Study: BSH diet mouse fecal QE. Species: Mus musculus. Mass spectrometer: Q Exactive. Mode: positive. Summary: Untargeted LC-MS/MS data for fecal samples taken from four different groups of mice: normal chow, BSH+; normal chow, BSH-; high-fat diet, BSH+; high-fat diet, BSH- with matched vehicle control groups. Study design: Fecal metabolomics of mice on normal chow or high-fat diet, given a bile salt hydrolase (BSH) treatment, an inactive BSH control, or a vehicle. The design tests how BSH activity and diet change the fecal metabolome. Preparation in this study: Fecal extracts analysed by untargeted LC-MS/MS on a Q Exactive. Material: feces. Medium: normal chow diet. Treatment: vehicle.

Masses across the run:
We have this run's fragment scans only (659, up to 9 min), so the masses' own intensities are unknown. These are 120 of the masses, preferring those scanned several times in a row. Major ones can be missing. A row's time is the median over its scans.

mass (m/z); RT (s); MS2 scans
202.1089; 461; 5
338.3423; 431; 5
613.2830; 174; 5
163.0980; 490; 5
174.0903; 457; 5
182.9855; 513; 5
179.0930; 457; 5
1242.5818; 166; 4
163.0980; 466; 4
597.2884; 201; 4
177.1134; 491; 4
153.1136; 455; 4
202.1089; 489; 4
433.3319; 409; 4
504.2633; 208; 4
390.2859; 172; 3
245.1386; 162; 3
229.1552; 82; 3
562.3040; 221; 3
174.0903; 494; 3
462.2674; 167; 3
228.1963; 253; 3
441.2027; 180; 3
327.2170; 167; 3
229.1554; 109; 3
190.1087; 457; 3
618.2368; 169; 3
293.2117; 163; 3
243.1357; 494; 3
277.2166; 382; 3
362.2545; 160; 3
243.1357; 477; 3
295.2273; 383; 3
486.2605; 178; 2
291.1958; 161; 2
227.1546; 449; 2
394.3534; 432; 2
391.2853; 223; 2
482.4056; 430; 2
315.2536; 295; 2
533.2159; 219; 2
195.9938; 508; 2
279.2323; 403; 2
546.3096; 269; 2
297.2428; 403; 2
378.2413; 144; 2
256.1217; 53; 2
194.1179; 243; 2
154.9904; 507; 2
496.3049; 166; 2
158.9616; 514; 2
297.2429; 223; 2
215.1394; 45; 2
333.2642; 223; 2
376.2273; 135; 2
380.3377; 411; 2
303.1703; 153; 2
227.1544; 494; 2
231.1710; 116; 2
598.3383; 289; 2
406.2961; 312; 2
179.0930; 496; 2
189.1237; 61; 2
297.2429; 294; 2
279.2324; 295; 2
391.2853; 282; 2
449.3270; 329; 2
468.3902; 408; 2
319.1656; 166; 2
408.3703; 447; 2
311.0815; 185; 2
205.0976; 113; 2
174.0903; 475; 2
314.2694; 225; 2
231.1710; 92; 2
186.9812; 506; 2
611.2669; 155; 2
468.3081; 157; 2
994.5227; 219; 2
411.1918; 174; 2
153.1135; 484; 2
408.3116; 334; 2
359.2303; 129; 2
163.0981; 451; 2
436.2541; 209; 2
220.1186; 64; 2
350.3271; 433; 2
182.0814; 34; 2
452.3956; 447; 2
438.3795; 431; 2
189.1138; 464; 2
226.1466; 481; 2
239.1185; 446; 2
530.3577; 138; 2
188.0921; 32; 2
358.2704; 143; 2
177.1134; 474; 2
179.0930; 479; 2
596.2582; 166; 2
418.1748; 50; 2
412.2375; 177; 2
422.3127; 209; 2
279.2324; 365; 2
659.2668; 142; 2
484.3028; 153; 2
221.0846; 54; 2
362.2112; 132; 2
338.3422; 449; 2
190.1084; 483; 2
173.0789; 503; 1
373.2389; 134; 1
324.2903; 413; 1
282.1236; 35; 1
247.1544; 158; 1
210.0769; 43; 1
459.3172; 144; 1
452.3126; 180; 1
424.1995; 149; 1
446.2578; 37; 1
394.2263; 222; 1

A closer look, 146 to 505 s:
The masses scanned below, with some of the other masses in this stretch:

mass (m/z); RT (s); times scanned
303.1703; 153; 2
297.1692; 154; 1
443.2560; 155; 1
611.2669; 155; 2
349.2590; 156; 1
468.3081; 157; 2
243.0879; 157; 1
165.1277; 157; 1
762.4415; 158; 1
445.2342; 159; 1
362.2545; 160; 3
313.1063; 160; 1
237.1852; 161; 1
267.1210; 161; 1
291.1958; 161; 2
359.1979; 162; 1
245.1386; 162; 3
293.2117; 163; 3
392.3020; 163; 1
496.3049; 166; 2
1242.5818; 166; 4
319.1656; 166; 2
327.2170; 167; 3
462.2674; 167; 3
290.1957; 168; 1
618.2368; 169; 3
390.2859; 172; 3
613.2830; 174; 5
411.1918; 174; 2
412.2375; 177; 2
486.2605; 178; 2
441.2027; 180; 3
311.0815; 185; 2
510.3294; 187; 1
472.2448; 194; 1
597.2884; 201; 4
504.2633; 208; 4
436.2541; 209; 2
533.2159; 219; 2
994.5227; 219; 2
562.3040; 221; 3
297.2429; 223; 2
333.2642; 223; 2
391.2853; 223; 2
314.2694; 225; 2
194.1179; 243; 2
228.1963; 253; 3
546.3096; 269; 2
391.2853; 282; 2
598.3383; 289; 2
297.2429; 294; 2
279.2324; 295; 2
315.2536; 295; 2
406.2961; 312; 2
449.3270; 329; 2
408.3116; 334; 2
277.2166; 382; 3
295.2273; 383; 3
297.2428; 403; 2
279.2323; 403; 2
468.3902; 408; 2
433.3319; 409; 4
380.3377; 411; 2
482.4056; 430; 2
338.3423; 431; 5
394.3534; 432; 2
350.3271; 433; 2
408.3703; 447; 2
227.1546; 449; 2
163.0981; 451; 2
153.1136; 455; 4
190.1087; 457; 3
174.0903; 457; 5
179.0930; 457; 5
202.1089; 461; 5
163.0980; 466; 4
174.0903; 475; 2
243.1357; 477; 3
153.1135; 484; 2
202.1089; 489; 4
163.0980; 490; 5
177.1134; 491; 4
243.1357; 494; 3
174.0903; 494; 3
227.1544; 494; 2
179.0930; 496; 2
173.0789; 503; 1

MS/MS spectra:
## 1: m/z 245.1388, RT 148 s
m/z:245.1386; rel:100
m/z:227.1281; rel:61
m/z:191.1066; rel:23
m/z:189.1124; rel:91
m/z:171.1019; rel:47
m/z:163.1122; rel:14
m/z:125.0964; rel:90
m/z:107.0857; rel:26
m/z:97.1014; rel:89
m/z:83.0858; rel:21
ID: Mass differences fit H2O to 227.1281, 3 H2O to 191.1066, C6H10O5 to 83.0858. By mass alone: 171.1019 C9H15O3+, 125.0964 C8H13O+, 107.0857 C8H11+, 97.1014 C7H13+, 83.0858 C6H11+. Formula: undetermined. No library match.

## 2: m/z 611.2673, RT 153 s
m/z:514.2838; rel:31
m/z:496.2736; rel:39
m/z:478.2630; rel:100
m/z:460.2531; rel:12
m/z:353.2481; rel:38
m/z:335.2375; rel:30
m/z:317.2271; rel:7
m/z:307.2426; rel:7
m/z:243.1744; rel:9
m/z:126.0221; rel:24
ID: Peaks explained: 514.2838 C26H44NO7S+, 243.1744 C17H23O+, 126.0221 C2H8NO3S+. C26H47N2O10S2+; most likely C26H43NO10S2 as [M+NH4]+. No structure assigned.

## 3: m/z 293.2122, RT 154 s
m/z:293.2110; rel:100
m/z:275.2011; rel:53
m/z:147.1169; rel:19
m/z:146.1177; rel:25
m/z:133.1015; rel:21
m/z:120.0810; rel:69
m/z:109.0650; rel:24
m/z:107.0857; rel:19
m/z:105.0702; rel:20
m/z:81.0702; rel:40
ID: Mass differences fit H2O to 275.2011. By mass alone: 147.1169 C11H15+, 133.1015 C10H13+, 109.0650 C7H9O+, 105.0702 C8H9+, 81.0702 C6H9+. Formula: undetermined. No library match.

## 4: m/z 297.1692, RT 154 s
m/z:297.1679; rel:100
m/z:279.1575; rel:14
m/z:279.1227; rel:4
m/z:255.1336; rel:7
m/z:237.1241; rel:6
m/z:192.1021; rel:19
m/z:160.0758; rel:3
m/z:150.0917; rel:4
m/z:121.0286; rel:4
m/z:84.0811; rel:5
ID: Mass differences fit H2O to 279.1575. By mass alone: 150.0917 C9H12NO+, 84.0811 C5H10N+. Formula: undetermined. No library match.

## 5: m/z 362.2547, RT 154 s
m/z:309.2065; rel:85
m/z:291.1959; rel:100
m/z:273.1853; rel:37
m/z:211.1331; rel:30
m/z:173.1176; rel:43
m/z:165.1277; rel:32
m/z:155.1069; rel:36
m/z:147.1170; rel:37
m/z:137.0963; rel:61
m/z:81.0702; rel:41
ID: Fragments: 309.2065 C18H29O4+, 291.1959 C18H27O3+, 137.0963 C9H13O+. C18H36NO6+; most likely C18H32O6 as [M+NH4]+. No structure assigned. Estimated probability 0.98.
Structure candidates for C18H32O6 [M+NH4]+, most likely first:
- delta14-10-PhytoF, CCC(O)C=CC1OC(C(O)CCCCCCCC(=O)O)CC1O, p=13%
- delta14-9-PhytoF, CCC(O)C=CC(O)C1CC(O)C(CCCCCCCC(=O)O)O1, p=9%
- delta10-13-PhytoF, CCC1OC(C(O)C=CC(O)CCCCCCCC(=O)O)CC1O, p=4%
- FA 18:2+4O, CCC(O)C1CC(O)C(C=CC(O)CCCCCCCC(=O)O)O1, p=4%
- not listed, p=70%

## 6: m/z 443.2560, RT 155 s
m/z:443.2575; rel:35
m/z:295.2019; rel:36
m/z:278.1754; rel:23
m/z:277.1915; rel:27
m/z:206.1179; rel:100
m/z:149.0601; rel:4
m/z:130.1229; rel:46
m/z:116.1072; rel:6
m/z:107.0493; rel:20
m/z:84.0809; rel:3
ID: Fragments: 295.2019 C16H27N2O3+, 278.1754 C16H24NO3+, 277.1915 C16H25N2O2+, 206.1179 C12H16NO2+, 130.1229 C7H16NO+, 107.0493 C7H7O+. C25H35N2O5+; most likely C25H34N2O5 as [M+H]+. No structure assigned. Estimated probability 0.81.
Structure candidates for C25H34N2O5 [M+H]+, most likely first:
- O=C(CCc1ccc(O)cc1)NCCCN(CCCCO)C(=O)CCc1ccc(O)cc1 (in silico), p=18%
- not listed, p=82%

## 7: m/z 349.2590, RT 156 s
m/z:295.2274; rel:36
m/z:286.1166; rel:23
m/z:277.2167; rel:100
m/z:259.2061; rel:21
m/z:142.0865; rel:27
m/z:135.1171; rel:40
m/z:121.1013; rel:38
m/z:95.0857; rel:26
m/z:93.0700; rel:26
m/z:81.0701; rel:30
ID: Fragment formulas: 277.2167 C18H29O2+, 135.1171 C10H15+. C18H37O6+; most likely C18H36O6 as [M+H]+. No structure assigned. Estimated probability 0.95. Likely class: Fatty Acyls.
Structure candidates for C18H36O6 [M+H]+, most likely first:
- 9,10,12,13-Tetrahydroxyoctadecanoic acid, CCCCCC(O)C(O)CC(O)C(O)CCCCCCCC(=O)O, p=19%
- O=C(O)CCCCCCCC(O)CCC(O)C(O)CCCCCO (in silico), p=5%
- not listed, p=76%

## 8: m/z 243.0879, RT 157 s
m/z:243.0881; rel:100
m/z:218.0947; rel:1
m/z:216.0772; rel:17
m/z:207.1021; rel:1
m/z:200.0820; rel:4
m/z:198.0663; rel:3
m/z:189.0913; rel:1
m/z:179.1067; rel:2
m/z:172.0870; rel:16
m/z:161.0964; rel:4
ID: Mass differences fit HCN to 216.0772, HNCO to 200.0820, CH3NO to 198.0663. Fragments: 216.0772 C11H10N3O2+, 200.0820 C11H10N3O+, 198.0663 C11H8N3O+, 172.0870 C10H10N3+. Likely lumichrome, Cc1cc2nc3[nH]c(=O)[nH]c(=O)c3nc2cc1C (C12H10N4O2, [M+H]+). Estimated probability 0.76. Likely class: Pteridines and derivatives.
Structure candidates for C12H10N4O2 [M+H]+, most likely first:
- lumichrome, Cc1cc2nc3[nH]c(=O)[nH]c(=O)c3nc2cc1C, p=76%
- 8,9-dimethyl-1H-pyrimido[5,4-c]cinnoline-2,4-dione, Cc1cc2nnc3c(=O)[nH]c(=O)[nH]c3c2cc1C, p=5%
- not listed, p=19%

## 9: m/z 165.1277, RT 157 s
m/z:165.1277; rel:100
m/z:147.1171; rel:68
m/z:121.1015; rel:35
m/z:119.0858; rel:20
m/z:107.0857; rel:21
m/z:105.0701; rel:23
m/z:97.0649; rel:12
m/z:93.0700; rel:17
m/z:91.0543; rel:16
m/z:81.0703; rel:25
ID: Fragment formulas: 147.1171 C11H15+, 121.1015 C9H13+, 81.0703 C6H9+. The ion is C11H17O+. Estimated probability 1.00. Likely class: Organooxygen compounds. Possibly formed in the source.

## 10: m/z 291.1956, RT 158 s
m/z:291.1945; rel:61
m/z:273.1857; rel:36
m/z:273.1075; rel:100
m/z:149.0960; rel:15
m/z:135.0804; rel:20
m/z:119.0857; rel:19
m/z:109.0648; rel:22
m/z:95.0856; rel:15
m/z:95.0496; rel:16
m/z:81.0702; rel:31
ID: Mass differences fit H2O to 273.1857. Assigned ions: 273.1857 C18H25O2+, 81.0702 C6H9+. The ion is C18H27O3+. Estimated probability 1.00.

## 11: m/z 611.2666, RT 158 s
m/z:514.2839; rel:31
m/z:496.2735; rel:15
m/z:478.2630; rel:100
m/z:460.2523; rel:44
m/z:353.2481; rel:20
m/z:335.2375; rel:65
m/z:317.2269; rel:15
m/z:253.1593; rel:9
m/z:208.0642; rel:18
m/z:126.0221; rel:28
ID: Assigned product ions: 514.2839 C26H44NO7S+, 208.0642 C7H14NO4S+, 126.0221 C2H8NO3S+. C26H47N2O10S2+; most likely C26H43NO10S2 as [M+NH4]+. No structure assigned. Estimated probability 0.83.
Structure candidates for C26H43NO10S2 [M+NH4]+, most likely first:
- CC(CCC(=O)NCCS(=O)(=O)O)C1CCC2C3C(=O)CC4CC(OS(=O)(=O)O)CCC4(C)C3CC(O)C12C (in silico), p=6%
- CC(CCC(=O)NCCS(=O)(=O)O)C1CCC2C3C(OS(=O)(=O)O)CC4CC(=O)CCC4(C)C3CC(O)C12C (in silico), p=4%
- not listed, p=90%

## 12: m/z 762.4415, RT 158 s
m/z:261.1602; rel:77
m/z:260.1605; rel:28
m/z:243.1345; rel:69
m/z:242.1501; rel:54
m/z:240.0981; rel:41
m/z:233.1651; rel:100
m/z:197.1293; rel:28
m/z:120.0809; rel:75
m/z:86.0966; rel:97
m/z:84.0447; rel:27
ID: Fragment formulas: 233.1651 C14H21N2O+, 86.0966 C5H12N+. C37H60N7O10+; most likely C37H59N7O10 as [M+H]+. No structure assigned. Estimated probability 0.96.

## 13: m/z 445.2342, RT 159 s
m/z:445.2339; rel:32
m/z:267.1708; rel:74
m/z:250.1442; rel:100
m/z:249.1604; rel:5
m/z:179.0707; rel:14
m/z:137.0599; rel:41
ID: Fragments: 267.1708 C14H23N2O3+, 250.1442 C14H20NO3+, 249.1604 C14H21N2O2+, 179.0707 C10H11O3+, 137.0599 C8H9O2+. C24H33N2O6+; most likely C24H32N2O6 as [M+H]+. No structure assigned. Estimated probability 0.99.
Structure candidates for C24H32N2O6 [M+H]+, most likely first:
- JBIR-94, COc1cc(CCC(=O)NCCCCNC(=O)CCc2ccc(O)c(OC)c2)ccc1O, p=50%
- COc1ccc(CCC(=O)NCCCCNC(=O)CCc2ccc(OC)c(O)c2)cc1O (in silico), p=5%
- not listed, p=45%

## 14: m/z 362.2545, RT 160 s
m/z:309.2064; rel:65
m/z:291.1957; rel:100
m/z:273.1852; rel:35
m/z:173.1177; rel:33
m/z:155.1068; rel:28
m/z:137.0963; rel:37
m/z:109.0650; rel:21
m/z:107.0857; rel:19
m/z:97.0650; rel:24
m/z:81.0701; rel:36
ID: Peaks explained: 309.2064 C18H29O4+, 291.1957 C18H27O3+. C18H36NO6+; most likely C18H32O6 as [M+NH4]+. No structure assigned. Estimated probability 0.97.
Structure candidates for C18H32O6 [M+NH4]+, most likely first:
- delta14-10-PhytoF, CCC(O)C=CC1OC(C(O)CCCCCCCC(=O)O)CC1O, p=13%
- delta14-9-PhytoF, CCC(O)C=CC(O)C1CC(O)C(CCCCCCCC(=O)O)O1, p=9%
- delta10-13-PhytoF, CCC1OC(C(O)C=CC(O)CCCCCCCC(=O)O)CC1O, p=4%
- FA 18:2+4O, CCC(O)C1CC(O)C(C=CC(O)CCCCCCCC(=O)O)O1, p=4%
- not listed, p=70%

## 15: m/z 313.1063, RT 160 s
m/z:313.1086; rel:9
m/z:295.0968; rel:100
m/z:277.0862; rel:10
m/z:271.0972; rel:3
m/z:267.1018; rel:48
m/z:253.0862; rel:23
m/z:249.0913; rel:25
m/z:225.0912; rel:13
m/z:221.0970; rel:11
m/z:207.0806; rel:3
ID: Mass differences fit H2O to 295.0968, CH2O2 to 267.1018, C2H4O2 to 253.0862, CH2O2 + H2O to 249.0913. Assigned product ions: 295.0968 C18H15O4+, 267.1018 C17H15O3+, 253.0862 C16H13O3+, 249.0913 C17H13O2+. C18H17O5+; most likely C18H16O5 as [M+H]+. No structure assigned. Estimated probability 0.89.

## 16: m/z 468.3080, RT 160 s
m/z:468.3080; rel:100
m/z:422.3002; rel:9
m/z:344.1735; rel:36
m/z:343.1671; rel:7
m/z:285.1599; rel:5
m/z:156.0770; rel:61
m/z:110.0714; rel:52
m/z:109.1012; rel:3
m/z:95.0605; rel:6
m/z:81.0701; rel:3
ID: C24H42N3O6+; most likely C24H41N3O6 as [M+H]+. No structure assigned. Estimated probability 0.88. Likely class: Carboxylic acids and derivatives. This scan alone may not settle the call.

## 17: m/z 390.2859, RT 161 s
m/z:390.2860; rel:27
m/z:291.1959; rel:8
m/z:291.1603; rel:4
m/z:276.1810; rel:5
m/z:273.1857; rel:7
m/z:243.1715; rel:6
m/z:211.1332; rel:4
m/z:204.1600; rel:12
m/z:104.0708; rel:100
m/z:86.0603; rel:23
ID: Ion formula probably C20H40NO6+. This scan alone may not settle the call. Estimated probability 0.78.

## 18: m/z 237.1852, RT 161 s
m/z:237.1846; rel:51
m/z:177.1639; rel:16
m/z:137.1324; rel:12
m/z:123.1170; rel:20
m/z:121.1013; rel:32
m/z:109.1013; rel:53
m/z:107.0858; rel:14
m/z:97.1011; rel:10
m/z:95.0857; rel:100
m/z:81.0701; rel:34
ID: Assigned product ions: 109.1013 C8H13+, 95.0857 C7H11+, 81.0701 C6H9+. The ion is C15H25O2+. Estimated probability 1.00.

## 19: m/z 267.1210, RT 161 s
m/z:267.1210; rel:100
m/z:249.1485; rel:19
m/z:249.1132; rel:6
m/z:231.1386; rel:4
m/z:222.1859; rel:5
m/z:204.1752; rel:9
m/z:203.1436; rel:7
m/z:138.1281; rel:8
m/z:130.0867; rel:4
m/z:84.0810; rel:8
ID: By mass alone: 130.0867 C6H12NO2+, 84.0810 C5H10N+. Formula: undetermined. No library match.

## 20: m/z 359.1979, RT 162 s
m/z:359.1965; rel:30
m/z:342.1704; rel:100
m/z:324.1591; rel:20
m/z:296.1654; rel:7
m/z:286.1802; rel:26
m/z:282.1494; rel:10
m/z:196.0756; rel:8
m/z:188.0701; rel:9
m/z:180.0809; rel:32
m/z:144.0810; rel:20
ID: Assigned ions: 342.1704 C20H24NO4+, 324.1591 C20H22NO3+, 286.1802 C18H24NO2+, 180.0809 C13H10N+. C20H27N2O4+; most likely C20H26N2O4 as [M+H]+. No structure assigned. Estimated probability 0.86.
Structure candidates for C20H26N2O4 [M+H]+, most likely first:
- O=C(O)CCCCCCCC1NC(C(=O)O)Cc2c1[nH]c1ccccc21 (in silico), p=17%
- not listed, p=83%

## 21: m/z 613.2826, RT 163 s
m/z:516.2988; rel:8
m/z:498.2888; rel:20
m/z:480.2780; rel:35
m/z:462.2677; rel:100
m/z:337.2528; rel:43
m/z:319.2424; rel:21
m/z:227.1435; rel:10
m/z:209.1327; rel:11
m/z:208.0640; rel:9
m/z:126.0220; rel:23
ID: The ion is C26H49N2O10S2+.

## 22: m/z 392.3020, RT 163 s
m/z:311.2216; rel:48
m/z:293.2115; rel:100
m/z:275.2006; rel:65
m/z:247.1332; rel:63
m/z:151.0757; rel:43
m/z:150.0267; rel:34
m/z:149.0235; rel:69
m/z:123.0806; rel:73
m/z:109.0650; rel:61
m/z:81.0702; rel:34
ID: By mass alone: 151.0757 C9H11O2+, 123.0806 C8H11O+, 109.0650 C7H9O+, 81.0702 C6H9+. Formula: undetermined. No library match.

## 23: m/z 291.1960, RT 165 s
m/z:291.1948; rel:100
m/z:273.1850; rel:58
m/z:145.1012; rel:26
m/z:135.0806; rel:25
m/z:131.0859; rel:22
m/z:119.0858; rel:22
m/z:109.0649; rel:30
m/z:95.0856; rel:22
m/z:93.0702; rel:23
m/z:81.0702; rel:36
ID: Mass differences fit H2O to 273.1850. By mass alone: 145.1012 C11H13+, 135.0806 C9H11O+, 109.0649 C7H9O+, 93.0702 C7H9+, 81.0702 C6H9+. Formula: undetermined. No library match.

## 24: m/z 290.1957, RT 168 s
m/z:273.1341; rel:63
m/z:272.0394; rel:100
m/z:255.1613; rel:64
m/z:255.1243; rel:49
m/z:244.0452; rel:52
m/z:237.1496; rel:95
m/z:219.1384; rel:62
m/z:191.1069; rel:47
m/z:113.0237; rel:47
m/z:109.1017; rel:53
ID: Ion formula probably C14H28NO5+. This scan alone may not settle the call. Estimated probability 0.58.

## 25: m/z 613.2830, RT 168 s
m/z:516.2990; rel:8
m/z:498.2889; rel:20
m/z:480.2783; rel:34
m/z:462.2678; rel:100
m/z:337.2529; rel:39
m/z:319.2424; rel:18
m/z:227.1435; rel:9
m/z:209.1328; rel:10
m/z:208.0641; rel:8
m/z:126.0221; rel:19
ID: Assigned product ions: 516.2990 C26H46NO7S+, 227.1435 C16H19O+, 208.0641 C7H14NO4S+, 126.0221 C2H8NO3S+. The ion is C26H49N2O10S2+.

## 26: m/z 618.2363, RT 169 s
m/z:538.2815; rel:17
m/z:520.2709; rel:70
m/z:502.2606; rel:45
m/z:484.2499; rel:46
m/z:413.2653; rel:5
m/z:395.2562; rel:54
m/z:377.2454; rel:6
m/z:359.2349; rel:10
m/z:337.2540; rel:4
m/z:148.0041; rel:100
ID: Peaks explained: 538.2815 C26H45NNaO7S+, 520.2709 C26H43NNaO6S+. [M+Na]+ of C26H45NO10S2; a weak lead is 3-Sulfocholyltaurine, CC(CCC(=O)NCCS(=O)(=O)O)C1CCC2C3C(O)CC4CC(OS(=O)(=O)O)CCC4(C)C3CC(O)C12C or something close to it. Estimated probability 0.52. Likely class: Steroids and steroid derivatives.
Structure candidates for C26H45NO10S2 [M+Na]+, most likely first:
- 3-Sulfocholyltaurine, CC(CCC(=O)NCCS(=O)(=O)O)C1CCC2C3C(O)CC4CC(OS(=O)(=O)O)CCC4(C)C3CC(O)C12C, p=14%
- CC(CCC(=O)NCCS(=O)(=O)O)C1CCC2C3C(OS(=O)(=O)O)CC4CC(O)CCC4(C)C3CC(O)C12C, p=9%
- CC(CCC(=O)NCCS(=O)(=O)O)C1CCC2C3C(OS(=O)(=O)O)C(O)C4CC(O)CCC4(C)C3CCC12C, p=7%
- not listed, p=70%

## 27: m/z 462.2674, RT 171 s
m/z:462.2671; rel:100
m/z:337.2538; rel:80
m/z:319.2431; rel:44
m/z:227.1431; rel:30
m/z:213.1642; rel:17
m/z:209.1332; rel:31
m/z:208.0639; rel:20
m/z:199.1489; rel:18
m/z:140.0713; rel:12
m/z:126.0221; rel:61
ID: Assigned product ions: 337.2538 C24H33O+, 126.0221 C2H8NO3S+. Ion formula probably C26H40NO4S+. Possibly formed in the source. Estimated probability 0.64.

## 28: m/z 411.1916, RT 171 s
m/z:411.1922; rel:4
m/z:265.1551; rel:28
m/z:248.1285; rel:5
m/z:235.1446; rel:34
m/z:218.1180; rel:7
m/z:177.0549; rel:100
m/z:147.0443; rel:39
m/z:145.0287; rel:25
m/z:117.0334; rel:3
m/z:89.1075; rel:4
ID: Fragment formulas: 177.0549 C10H9O3+, 147.0443 C9H7O2+. Likely COc1cc(C=CC(=O)NCCCCNC(=O)C=Cc2ccc(O)cc2)ccc1O (C23H26N2O5, [M+H]+). Estimated probability 0.73. Likely class: Cinnamic acids and derivatives.
Structure candidates for C23H26N2O5 [M+H]+, most likely first:
- COc1cc(C=CC(=O)NCCCCNC(=O)C=Cc2ccc(O)cc2)ccc1O, p=73%
- Coumaroyl feruloylputrescine, COc1cc(C=CC(=O)N(CCCCN)C(=O)C=Cc2ccc(O)cc2)ccc1O, p=4%
- not listed, p=23%

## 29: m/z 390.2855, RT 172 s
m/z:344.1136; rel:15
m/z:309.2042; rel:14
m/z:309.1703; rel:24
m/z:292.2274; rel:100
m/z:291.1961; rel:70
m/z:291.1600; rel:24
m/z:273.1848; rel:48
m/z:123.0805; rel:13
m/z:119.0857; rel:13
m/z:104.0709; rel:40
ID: Ion formula probably C20H40NO6+. This scan alone may not settle the call. Estimated probability 0.78.

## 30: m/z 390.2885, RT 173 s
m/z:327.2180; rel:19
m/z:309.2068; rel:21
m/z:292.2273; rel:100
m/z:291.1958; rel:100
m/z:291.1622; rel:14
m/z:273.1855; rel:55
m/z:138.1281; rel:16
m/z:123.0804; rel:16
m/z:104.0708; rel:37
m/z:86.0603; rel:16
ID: By mass alone: 138.1281 C9H16N+, 123.0804 C8H11O+, 104.0708 C4H10NO2+, 86.0603 C4H8NO+. Formula: undetermined. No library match.

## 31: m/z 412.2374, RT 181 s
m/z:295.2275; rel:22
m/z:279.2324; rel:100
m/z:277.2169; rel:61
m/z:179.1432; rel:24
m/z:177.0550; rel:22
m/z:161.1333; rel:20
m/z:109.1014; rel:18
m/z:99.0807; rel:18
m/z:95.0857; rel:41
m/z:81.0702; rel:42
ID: Fragment formulas: 179.1432 C12H19O+, 177.0550 C10H9O3+, 95.0857 C7H11+, 81.0702 C6H9+. Ion formula probably C18H38NO7S+. Estimated probability 0.72.

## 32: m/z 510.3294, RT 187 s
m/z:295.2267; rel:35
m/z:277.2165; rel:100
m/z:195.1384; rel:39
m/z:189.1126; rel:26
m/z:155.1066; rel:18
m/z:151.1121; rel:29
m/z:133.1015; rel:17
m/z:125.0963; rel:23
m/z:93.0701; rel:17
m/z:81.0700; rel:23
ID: Assigned product ions: 277.2165 C18H29O2+, 195.1384 C12H19O2+, 189.1126 C9H17O4+, 151.1121 C10H15O+. C24H48NO10+; most likely C24H44O10 as [M+NH4]+. No structure assigned. Estimated probability 0.87.

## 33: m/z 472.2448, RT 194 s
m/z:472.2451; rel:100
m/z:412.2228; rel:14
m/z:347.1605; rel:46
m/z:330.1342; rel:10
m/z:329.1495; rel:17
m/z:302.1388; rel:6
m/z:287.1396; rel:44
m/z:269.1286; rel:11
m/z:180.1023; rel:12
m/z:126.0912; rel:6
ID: Mass differences fit C2H4O2 to 412.2228. Assigned product ions: 347.1605 C18H23N2O5+, 329.1495 C18H21N2O4+, 287.1396 C16H19N2O3+. C25H34N3O6+; most likely C25H33N3O6 as [M+H]+. No structure assigned. Estimated probability 0.90. Likely class: Tetrapyrroles and derivatives.

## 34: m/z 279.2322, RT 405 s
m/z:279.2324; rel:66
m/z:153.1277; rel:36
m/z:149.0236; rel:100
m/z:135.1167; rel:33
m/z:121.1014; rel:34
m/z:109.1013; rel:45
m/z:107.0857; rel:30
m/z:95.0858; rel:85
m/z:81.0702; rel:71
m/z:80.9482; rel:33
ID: Assigned ions: 95.0858 C7H11+, 81.0702 C6H9+. The ion is C18H31O2+. Estimated probability 1.00. Likely class: Fatty Acyls.

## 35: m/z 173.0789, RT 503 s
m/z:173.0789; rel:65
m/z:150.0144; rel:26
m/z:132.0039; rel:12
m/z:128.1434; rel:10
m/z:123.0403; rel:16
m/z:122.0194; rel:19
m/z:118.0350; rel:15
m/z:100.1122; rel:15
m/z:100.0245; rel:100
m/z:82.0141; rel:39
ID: Ion formula probably C6H14NaO4+. This spectrum alone may not be enough to confirm it. Much of the strong signal is not assigned to this ion.

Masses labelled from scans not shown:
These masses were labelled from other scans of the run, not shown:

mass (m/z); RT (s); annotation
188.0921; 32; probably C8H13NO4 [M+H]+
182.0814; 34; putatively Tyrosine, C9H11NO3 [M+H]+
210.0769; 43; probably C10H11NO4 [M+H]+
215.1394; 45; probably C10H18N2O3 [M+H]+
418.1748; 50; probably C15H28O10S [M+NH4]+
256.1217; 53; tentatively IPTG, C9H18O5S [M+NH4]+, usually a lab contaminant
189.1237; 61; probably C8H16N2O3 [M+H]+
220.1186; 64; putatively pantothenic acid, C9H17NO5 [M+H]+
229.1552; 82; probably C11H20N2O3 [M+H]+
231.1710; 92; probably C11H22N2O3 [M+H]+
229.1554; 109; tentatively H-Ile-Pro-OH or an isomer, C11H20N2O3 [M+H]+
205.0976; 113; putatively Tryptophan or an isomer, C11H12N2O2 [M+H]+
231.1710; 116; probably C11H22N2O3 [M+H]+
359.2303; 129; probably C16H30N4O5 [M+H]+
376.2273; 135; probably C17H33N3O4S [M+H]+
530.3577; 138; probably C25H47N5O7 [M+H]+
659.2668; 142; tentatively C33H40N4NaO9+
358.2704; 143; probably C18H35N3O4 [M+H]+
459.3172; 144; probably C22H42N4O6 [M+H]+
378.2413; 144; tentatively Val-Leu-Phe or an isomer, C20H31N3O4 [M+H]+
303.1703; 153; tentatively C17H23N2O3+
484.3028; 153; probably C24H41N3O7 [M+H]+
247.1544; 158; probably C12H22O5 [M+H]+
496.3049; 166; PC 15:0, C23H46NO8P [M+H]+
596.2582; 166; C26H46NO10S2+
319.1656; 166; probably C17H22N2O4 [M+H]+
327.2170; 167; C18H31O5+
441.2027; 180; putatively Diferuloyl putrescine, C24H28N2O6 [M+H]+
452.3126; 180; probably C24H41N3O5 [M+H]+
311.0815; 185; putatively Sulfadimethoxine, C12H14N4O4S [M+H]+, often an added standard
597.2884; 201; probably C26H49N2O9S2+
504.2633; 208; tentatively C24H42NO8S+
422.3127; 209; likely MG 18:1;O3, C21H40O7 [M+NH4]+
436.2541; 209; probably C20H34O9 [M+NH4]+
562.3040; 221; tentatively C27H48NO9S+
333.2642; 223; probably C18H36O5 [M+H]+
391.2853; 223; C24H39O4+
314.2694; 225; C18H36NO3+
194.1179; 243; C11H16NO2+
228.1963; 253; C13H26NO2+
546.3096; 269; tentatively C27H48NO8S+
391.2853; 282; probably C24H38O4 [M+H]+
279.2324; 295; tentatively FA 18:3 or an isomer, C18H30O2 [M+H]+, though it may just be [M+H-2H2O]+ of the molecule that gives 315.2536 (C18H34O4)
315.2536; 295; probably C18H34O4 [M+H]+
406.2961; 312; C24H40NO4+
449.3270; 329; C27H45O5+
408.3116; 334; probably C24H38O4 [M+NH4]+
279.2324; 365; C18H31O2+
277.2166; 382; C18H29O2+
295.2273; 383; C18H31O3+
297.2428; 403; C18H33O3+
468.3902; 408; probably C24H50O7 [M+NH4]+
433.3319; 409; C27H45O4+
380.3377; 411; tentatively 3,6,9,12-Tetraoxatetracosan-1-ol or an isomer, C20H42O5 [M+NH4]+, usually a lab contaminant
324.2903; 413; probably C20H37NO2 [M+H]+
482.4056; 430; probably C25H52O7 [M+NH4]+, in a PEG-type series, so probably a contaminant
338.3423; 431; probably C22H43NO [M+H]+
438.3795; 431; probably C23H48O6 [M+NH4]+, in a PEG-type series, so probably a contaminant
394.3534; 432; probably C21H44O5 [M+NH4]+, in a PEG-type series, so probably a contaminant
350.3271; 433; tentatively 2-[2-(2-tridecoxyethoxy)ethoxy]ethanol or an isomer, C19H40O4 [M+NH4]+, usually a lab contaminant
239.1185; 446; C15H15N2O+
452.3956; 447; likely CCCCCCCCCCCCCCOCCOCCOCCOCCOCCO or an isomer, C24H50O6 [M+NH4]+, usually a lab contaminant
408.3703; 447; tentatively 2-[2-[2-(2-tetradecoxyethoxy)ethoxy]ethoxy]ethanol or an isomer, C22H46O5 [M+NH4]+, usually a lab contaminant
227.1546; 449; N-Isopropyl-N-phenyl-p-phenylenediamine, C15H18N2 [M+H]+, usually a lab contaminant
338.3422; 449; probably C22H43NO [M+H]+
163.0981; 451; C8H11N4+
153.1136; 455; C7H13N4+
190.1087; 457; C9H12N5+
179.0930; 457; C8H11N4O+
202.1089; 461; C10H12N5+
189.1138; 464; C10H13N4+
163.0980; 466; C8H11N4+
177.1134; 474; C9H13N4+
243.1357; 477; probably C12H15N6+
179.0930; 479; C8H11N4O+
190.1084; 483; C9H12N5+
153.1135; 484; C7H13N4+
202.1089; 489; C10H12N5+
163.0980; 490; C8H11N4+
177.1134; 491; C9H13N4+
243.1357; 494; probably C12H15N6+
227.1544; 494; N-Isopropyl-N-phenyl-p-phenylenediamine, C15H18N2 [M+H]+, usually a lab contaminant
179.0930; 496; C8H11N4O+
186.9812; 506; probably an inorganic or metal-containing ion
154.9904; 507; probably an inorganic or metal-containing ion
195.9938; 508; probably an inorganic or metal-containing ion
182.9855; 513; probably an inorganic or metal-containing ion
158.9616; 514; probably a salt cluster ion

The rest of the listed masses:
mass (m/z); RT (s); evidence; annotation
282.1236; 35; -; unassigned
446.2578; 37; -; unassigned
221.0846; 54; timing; probably [M+H-H2O]+ of the molecule that gives 256.1217 (tentatively IPTG), usually a lab contaminant
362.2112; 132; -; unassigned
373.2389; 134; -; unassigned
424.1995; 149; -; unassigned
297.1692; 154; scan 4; unassigned
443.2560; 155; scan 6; probably C25H34N2O5 [M+H]+
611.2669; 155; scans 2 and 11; probably C26H43NO10S2 [M+NH4]+
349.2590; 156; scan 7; probably C18H36O6 [M+H]+
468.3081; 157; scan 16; probably C24H41N3O6 [M+H]+
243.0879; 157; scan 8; likely lumichrome, C12H10N4O2 [M+H]+
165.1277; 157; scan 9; C11H17O+
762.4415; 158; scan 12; probably C37H59N7O10 [M+H]+
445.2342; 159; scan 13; probably C24H32N2O6 [M+H]+
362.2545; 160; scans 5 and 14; probably C18H32O6 [M+NH4]+
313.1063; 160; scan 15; probably C18H16O5 [M+H]+
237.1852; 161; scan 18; C15H25O2+
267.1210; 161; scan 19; unassigned
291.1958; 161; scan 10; C18H27O3+
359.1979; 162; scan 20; probably C20H26N2O4 [M+H]+
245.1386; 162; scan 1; unassigned
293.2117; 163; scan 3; unassigned
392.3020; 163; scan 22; unassigned
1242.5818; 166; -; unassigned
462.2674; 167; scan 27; tentatively C26H40NO4S+
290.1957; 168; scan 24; tentatively C14H28NO5+
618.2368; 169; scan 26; tentatively 3-Sulfocholyltaurine or an isomer, C26H45NO10S2 [M+Na]+
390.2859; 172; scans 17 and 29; tentatively C20H40NO6+
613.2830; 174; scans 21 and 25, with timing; probably [M+NH4]+ of the molecule that gives 618.2368 (tentatively 3-Sulfocholyltaurine or an isomer)
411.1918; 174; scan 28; likely COc1cc(C=CC(=O)NCCCCNC(=O)C=Cc2ccc(O)cc2)ccc1O, C23H26N2O5 [M+H]+
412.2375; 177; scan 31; tentatively C18H38NO7S+
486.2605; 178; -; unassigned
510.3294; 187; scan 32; probably C24H44O10 [M+NH4]+
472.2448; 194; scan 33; probably C25H33N3O6 [M+H]+
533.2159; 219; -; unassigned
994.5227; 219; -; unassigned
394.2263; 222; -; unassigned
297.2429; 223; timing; probably [M+H-2H2O]+ of the molecule that gives 333.2642 (C18H36O5)
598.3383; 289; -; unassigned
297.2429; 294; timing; probably [M+H-H2O]+ of the molecule that gives 315.2536 (C18H34O4)
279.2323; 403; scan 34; C18H31O2+
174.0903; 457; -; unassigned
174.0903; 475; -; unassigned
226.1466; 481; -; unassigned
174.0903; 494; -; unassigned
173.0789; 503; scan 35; tentatively C6H14NaO4+ (the spectrum may be mixed)

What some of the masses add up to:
- At 53 s, 2 masses probably come from one molecule, tentatively IPTG (C9H18O5S), usually a lab contaminant: 256.1217 [M+NH4]+ and 221.0846 [M+H-H2O]+.
- At 169 s, 2 masses probably come from one molecule, tentatively 3-Sulfocholyltaurine or an isomer (C26H45NO10S2): 618.2368 [M+Na]+ and 613.2830 [M+NH4]+.
- At 223 s, 2 masses probably come from one molecule, C18H36O5: 333.2642 [M+H]+ and 297.2429 [M+H-2H2O]+.
- At 295 s, 2 masses probably come from one molecule, C18H34O4: 315.2536 [M+H]+ and 297.2429 [M+H-H2O]+.